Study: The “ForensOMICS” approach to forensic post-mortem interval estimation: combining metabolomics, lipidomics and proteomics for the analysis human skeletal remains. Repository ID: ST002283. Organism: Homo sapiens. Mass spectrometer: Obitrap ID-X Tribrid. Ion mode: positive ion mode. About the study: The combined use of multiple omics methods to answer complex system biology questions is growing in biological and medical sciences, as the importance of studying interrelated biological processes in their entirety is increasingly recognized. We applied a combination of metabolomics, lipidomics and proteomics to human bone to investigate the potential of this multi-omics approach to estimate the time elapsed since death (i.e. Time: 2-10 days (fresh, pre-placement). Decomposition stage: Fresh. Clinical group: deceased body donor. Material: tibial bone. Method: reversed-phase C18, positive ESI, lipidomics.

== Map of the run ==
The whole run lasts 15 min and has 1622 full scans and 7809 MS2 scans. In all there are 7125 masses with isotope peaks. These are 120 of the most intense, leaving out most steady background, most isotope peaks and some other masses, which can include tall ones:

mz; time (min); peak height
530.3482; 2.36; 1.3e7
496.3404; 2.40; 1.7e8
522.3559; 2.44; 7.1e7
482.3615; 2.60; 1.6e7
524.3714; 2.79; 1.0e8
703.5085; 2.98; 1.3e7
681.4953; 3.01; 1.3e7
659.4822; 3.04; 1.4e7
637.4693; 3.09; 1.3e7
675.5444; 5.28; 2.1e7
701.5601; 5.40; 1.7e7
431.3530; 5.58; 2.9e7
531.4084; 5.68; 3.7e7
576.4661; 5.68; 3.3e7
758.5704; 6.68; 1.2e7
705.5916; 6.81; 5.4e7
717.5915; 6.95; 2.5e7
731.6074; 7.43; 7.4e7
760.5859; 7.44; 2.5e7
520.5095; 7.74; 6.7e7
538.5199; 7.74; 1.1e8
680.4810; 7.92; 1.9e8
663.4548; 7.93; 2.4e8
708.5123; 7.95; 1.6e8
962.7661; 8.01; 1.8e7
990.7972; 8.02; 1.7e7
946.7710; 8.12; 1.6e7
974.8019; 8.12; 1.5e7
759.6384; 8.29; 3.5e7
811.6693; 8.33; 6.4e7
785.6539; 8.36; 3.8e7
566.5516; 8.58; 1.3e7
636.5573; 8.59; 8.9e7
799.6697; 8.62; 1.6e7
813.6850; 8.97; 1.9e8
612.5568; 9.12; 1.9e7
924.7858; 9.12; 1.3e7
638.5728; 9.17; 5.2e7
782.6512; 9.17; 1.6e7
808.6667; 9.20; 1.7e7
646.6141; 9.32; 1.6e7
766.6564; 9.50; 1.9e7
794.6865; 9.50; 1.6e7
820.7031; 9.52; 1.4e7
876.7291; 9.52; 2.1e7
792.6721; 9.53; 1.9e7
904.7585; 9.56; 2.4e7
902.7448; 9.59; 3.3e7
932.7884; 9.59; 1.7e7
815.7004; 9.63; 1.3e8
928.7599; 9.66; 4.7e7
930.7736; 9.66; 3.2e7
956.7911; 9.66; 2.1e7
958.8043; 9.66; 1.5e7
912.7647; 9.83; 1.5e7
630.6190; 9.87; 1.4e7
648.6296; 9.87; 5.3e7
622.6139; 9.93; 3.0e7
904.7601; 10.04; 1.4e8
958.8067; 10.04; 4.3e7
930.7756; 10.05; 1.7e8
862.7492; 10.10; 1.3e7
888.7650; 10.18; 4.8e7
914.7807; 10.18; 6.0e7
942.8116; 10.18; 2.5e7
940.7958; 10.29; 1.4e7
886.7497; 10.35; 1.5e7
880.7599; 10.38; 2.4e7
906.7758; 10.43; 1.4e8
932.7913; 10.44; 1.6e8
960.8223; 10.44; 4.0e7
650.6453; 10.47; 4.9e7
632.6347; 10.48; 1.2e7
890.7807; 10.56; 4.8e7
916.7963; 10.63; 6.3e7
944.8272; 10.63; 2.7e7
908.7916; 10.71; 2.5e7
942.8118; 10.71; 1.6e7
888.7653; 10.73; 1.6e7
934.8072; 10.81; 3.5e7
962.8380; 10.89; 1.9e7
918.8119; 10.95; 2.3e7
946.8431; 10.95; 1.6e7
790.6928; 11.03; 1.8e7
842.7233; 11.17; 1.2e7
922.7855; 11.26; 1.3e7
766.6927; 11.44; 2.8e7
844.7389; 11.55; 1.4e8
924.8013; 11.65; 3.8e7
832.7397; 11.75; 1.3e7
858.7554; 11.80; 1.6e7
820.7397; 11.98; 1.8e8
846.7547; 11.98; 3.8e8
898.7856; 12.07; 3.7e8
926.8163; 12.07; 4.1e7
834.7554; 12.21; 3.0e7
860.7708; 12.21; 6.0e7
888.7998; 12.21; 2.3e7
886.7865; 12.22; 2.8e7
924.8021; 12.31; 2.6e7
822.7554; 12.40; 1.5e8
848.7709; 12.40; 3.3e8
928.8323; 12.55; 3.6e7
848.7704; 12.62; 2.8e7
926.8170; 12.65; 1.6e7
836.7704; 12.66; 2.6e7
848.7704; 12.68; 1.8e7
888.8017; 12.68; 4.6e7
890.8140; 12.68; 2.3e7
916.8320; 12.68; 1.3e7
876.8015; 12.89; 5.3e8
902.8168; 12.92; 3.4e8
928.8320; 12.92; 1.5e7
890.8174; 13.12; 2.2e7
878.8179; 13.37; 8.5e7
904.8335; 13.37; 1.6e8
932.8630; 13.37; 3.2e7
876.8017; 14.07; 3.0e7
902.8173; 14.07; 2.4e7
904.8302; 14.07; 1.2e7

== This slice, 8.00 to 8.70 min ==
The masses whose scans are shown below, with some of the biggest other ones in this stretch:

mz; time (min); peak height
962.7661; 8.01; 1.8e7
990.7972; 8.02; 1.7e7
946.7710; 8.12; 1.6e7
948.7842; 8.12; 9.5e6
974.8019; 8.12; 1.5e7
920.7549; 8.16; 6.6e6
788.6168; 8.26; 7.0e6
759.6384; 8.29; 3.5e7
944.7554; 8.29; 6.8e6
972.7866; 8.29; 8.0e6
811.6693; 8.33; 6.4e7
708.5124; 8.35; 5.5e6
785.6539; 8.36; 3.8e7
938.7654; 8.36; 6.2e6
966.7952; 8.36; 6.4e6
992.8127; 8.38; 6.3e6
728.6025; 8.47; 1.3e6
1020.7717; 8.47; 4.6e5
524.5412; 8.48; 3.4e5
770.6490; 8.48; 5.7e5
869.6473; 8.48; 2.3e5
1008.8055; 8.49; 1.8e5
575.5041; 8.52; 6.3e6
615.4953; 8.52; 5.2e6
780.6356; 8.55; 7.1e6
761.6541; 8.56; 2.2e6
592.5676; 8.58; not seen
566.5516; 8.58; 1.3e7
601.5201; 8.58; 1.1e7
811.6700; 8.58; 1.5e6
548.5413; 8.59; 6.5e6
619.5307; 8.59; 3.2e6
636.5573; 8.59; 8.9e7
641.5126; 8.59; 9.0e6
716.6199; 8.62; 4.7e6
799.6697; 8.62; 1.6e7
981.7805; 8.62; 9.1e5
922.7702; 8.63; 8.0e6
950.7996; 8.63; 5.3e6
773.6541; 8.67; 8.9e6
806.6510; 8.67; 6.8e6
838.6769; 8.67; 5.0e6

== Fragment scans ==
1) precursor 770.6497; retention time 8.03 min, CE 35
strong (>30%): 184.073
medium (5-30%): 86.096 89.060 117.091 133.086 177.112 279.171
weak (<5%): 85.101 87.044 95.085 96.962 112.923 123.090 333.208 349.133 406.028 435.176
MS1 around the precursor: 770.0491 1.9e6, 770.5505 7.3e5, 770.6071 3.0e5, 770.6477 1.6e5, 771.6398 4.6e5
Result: By mass alone: 133.086 C6H13O3+, 117.091 C6H13O2+, 89.060 C4H9O2+, 86.096 C5H12N+. Often a marker: 133.086 (polyethylene glycol unit), 89.060 (polyethylene glycol unit); isomers are possible. The spectrum may be mixed.

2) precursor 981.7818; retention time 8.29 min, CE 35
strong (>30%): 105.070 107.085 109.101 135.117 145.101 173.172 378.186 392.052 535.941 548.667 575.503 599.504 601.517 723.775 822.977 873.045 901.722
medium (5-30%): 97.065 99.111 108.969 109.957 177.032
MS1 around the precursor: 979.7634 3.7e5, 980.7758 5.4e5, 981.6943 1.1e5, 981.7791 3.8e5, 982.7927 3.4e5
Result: By mass alone: 145.101 C11H13+, 135.117 C10H15+, 109.101 C8H13+, 107.085 C8H11+, 105.070 C8H9+, 97.065 C6H9O+.

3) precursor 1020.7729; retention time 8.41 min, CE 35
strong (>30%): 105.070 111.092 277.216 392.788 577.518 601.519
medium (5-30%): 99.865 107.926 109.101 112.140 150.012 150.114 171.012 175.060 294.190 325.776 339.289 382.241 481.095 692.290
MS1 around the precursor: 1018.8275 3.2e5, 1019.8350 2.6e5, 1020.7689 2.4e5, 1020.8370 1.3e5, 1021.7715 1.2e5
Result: By mass alone: 111.092 C6H11N2+, 109.101 C8H13+, 105.070 C8H9+.

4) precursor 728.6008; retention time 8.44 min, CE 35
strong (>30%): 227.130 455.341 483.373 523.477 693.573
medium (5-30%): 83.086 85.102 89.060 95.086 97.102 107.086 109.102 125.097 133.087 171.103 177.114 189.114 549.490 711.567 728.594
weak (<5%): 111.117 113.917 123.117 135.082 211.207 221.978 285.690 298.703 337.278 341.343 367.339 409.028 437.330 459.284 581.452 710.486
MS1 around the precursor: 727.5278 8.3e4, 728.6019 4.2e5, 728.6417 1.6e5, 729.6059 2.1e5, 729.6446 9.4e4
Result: By mass alone: 107.086 C8H11+, 85.102 C6H13+, 83.086 C6H11+.

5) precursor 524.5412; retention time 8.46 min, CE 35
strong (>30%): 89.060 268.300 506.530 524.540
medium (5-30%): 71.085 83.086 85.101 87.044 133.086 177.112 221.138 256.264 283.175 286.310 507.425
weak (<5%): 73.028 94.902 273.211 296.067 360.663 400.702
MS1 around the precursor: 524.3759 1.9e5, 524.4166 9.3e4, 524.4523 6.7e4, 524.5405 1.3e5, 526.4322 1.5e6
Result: Likely formula C34H69NO2 ([M+H]+, ion C34H70NO2+). This scan alone may not settle the call. The spectrum may be mixed.
Peak assignments:
71.085 = C5H11+
73.028 = C3H5O2+
83.086 = C6H11+
85.101 = C6H13+
87.044 = C4H7O2+
256.264 = C16H34NO+
268.300 = C18H38N+
286.310 = C18H40NO+
506.530 = C34H68NO+ loss of H2O
524.540 = precursor

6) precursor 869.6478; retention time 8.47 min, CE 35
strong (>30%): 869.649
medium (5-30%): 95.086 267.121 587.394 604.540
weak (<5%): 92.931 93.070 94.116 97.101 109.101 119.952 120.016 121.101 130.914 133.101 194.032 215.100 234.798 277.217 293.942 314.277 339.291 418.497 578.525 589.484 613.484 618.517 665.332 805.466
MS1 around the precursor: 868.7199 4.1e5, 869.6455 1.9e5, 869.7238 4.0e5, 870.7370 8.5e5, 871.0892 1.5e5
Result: Likely formula C51H90O9 ([M+Na]+, ion C51H90NaO9+). This scan alone may not settle the call. The spectrum may be mixed.
Peak assignments:
93.070 = C7H9+
95.086 = C7H11+
97.101 = C7H13+
109.101 = C8H13+
121.101 = C9H13+
133.101 = C10H13+
267.121 = C12H20NaO5+
277.217 = C18H29O2+
587.394 = C35H55O7+
589.484 = C37H65O5+
613.484 = C39H65O5+
869.649 = precursor

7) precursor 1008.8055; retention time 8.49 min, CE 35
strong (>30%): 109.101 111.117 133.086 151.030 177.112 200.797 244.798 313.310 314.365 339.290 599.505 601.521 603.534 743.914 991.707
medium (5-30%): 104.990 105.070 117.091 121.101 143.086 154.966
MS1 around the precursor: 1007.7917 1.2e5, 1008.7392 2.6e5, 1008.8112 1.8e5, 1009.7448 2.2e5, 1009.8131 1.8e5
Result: By mass alone: 143.086 C11H11+, 133.086 C6H13O3+, 121.101 C9H13+, 117.091 C6H13O2+, 111.117 C8H15+, 109.101 C8H13+, 105.070 C8H9+. Often a marker: 133.086 (polyethylene glycol unit); isomers are possible. The spectrum may be mixed.

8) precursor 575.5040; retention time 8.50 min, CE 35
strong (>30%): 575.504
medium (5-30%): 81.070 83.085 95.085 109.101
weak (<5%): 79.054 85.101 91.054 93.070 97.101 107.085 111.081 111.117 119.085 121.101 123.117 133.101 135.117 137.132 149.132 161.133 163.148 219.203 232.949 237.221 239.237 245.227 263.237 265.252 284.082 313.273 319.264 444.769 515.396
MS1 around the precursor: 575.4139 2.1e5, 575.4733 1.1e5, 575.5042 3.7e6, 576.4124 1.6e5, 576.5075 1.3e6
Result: The ion is C37H67O4+. This scan alone may not settle the call.
Peak assignments:
79.054 = C6H7+
81.070 = C6H9+
83.085 = C6H11+
85.101 = C6H13+
91.054 = C7H7+
93.070 = C7H9+
95.085 = C7H11+
97.101 = C7H13+
107.085 = C8H11+
109.101 = C8H13+
111.081 = C7H11O+
111.117 = C8H15+
119.085 = C9H11+
121.101 = C9H13+
123.117 = C9H15+
133.101 = C10H13+
135.117 = C10H15+
137.132 = C10H17+
149.132 = C11H17+
161.133 = C12H17+
163.148 = C12H19+
237.221 = C16H29O+
239.237 = C16H31O+
245.227 = C18H29+
263.237 = C18H31O+
265.252 = C18H33O+
313.273 = C19H37O3+
319.264 = C21H35O2+
575.504 = precursor

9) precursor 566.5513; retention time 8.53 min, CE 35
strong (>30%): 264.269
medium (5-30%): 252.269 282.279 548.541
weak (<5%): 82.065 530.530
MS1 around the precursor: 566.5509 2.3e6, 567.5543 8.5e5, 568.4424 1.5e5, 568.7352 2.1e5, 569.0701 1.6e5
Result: Fragments are those of a ceramide. Mass fits Cer 18:1;O2/18:0, C36H71NO3, as [M+H]+.
Peak assignments:
252.269 = C17H34N+
264.269 = C18H34N+
282.279 = C18H36NO+
530.530 = C36H68NO+ loss of 2 H2O
548.541 = C36H70NO2+ loss of H2O

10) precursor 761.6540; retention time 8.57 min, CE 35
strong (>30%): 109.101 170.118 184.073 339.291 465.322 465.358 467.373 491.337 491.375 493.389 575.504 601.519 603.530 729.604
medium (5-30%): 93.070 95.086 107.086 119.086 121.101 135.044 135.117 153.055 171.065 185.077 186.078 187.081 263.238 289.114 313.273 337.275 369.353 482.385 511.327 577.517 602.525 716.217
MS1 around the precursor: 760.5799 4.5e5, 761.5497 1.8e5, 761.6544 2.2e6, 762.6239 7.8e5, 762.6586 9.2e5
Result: Lipid: SM 38:0;O2 (C43H89N2O6P, [M+H]+). Sum composition; the individual chains are not resolved.
Peak assignments:
93.070 = C7H9+
95.086 = C7H11+
107.086 = C8H11+
109.101 = C8H13+
119.086 = C9H11+
121.101 = C9H13+
135.044 = C8H7O2+
135.117 = C10H15+
153.055 = C8H9O3+
170.118 = C9H16NO2+
184.073 = C5H15NO4P+
263.238 = C18H31O+
313.273 = C19H37O3+
337.275 = C21H37O3+
339.291 = C24H37N+•
369.353 = C27H45+

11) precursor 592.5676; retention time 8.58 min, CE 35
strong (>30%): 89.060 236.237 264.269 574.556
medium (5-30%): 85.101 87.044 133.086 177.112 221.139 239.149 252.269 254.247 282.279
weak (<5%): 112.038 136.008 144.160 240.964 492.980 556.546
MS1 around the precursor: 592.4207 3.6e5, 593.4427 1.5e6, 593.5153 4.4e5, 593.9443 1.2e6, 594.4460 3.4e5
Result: ceramide; Cer 38:2;O2; C38H73NO3; [M+H]+.
Peak assignments:
85.101 = C6H13+
87.044 = C4H7O2+
236.237 = C16H30N+
252.269 = C17H34N+
254.247 = C16H32NO+
264.269 = C18H34N+
282.279 = C18H36NO+
556.546 = C38H70NO+ loss of 2 H2O
574.556 = C38H72NO2+ loss of H2O

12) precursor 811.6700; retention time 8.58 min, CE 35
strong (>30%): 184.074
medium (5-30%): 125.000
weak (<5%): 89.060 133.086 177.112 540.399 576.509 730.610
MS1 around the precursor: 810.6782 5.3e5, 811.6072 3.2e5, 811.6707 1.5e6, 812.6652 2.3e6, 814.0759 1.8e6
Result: Fragments are those of a sphingomyelin. Mass fits SM 42:3;O2, C47H91N2O6P, as [M+H]+.
Peak assignments:
125.000 = C2H6O4P+
184.074 = C5H15NO4P+

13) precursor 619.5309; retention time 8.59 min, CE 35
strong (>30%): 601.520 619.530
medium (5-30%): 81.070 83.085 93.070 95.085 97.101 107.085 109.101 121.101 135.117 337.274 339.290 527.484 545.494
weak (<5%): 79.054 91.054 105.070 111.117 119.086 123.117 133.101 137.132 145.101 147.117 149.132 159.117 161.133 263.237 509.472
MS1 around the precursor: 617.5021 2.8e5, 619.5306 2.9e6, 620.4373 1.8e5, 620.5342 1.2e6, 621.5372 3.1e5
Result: Tentative composition C39H71O5+.
Peak assignments:
79.054 = C6H7+
81.070 = C6H9+
83.085 = C6H11+
93.070 = C7H9+
95.085 = C7H11+
97.101 = C7H13+
107.085 = C8H11+
109.101 = C8H13+
119.086 = C9H11+
121.101 = C9H13+
135.117 = C10H15+
337.274 = C21H37O3+
339.290 = C21H39O3+
509.472 = C36H61O+
527.484 = C36H63O2+ loss of C3H8O3
545.494 = C36H65O3+ loss of C3H6O2
601.520 = C39H69O4+ loss of H2O
619.530 = precursor

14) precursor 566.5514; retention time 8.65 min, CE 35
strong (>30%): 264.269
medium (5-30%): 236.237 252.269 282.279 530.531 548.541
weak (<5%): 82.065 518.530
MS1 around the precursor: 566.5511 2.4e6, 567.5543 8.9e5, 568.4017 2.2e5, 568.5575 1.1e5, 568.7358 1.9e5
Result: Cer 18:1;O2/18:0, C36H71NO3, [M+H]+; ceramide by its class-specific fragments. Double-bond positions are not determined.
Peak assignments:
236.237 = C16H30N+
252.269 = C17H34N+
264.269 = C18H34N+
282.279 = C18H36NO+
530.531 = C36H68NO+ loss of 2 H2O
548.541 = C36H70NO2+ loss of H2O

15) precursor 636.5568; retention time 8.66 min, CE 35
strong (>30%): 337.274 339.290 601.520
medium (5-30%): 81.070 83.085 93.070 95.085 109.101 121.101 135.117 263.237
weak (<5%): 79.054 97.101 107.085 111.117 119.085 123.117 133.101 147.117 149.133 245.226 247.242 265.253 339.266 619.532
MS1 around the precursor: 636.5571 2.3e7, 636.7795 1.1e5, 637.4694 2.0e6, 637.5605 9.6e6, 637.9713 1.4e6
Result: Elutes with scan 13, and the two masses fit one molecule, C39H70O5, as [M+H]+ there and [M+NH4]+ here. Fragments are those of a diacylglycerol. Mass fits DG 18:1_18:2, C39H70O5, as [M+NH4]+.
Peak assignments:
81.070 = C6H9+
83.085 = C6H11+
93.070 = C7H9+
95.085 = C7H11+
97.101 = C7H13+
107.085 = C8H11+
109.101 = C8H13+
121.101 = C9H13+
123.117 = C9H15+
135.117 = C10H15+
263.237 = C18H31O+
337.274 = C21H37O3+
339.290 = C21H39O3+
601.520 = C39H69O4+ loss of H2O + NH3

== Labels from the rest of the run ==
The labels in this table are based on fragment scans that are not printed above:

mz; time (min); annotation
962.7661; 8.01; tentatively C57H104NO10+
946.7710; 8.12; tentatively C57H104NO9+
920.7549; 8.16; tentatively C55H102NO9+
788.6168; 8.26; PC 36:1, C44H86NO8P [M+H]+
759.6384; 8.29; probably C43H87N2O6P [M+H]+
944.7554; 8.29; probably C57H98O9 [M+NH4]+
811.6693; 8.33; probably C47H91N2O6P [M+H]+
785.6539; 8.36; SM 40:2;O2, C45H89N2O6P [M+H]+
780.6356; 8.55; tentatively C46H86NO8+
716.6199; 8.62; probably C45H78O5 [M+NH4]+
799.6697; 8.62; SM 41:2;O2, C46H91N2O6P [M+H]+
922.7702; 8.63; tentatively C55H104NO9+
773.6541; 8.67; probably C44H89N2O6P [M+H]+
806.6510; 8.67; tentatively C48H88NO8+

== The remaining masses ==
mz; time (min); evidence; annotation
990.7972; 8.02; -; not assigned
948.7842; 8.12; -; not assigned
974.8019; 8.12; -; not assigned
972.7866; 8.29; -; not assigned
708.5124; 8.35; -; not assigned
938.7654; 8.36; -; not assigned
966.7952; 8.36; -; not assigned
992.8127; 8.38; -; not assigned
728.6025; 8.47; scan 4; not assigned
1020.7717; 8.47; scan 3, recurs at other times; not assigned (perhaps background, or a peak's tail)
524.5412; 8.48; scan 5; probably C34H69NO2 [M+H]+ (the spectrum may be mixed)
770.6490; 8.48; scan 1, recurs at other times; not assigned (perhaps background, or a peak's tail)
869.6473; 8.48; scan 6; probably C51H90O9 [M+Na]+ (the spectrum may be mixed)
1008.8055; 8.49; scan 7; not assigned
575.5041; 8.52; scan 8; probably C37H67O4+
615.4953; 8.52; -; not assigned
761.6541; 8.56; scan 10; SM 38:0;O2, C43H89N2O6P [M+H]+
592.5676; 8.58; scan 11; Cer 38:2;O2, C38H73NO3 [M+H]+ (not in the survey scan, so doubtful)
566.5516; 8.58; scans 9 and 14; Cer 18:1;O2/18:0, C36H71NO3 [M+H]+
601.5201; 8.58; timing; probably [M+H-H2O]+ of the molecule that gives 636.5573 (DG 18:1_18:2)
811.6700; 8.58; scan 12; SM 42:3;O2, C47H91N2O6P [M+H]+
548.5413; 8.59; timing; probably [M+H-H2O]+ of the molecule that gives 566.5516 (Cer 18:1;O2/18:0)
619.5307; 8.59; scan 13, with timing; probably [M+H]+ of the molecule that gives 636.5573 (DG 18:1_18:2)
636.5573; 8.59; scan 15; DG 18:1_18:2, C39H70O5 [M+NH4]+
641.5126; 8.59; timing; probably [M+Na]+ of the molecule that gives 636.5573 (DG 18:1_18:2)
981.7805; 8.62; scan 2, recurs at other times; not assigned (perhaps background, or a peak's tail)
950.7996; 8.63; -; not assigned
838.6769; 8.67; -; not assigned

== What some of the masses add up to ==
- At 8.58 min, 2 masses probably come from one molecule, Cer 18:1;O2/18:0 (C36H71NO3): 566.5516 [M+H]+ and 548.5413 [M+H-H2O]+.
- At 8.59 min, 4 masses probably come from one molecule, DG 18:1_18:2 (C39H70O5): 636.5573 [M+NH4]+, 619.5307 [M+H]+, 641.5126 [M+Na]+ and 601.5201 [M+H-H2O]+.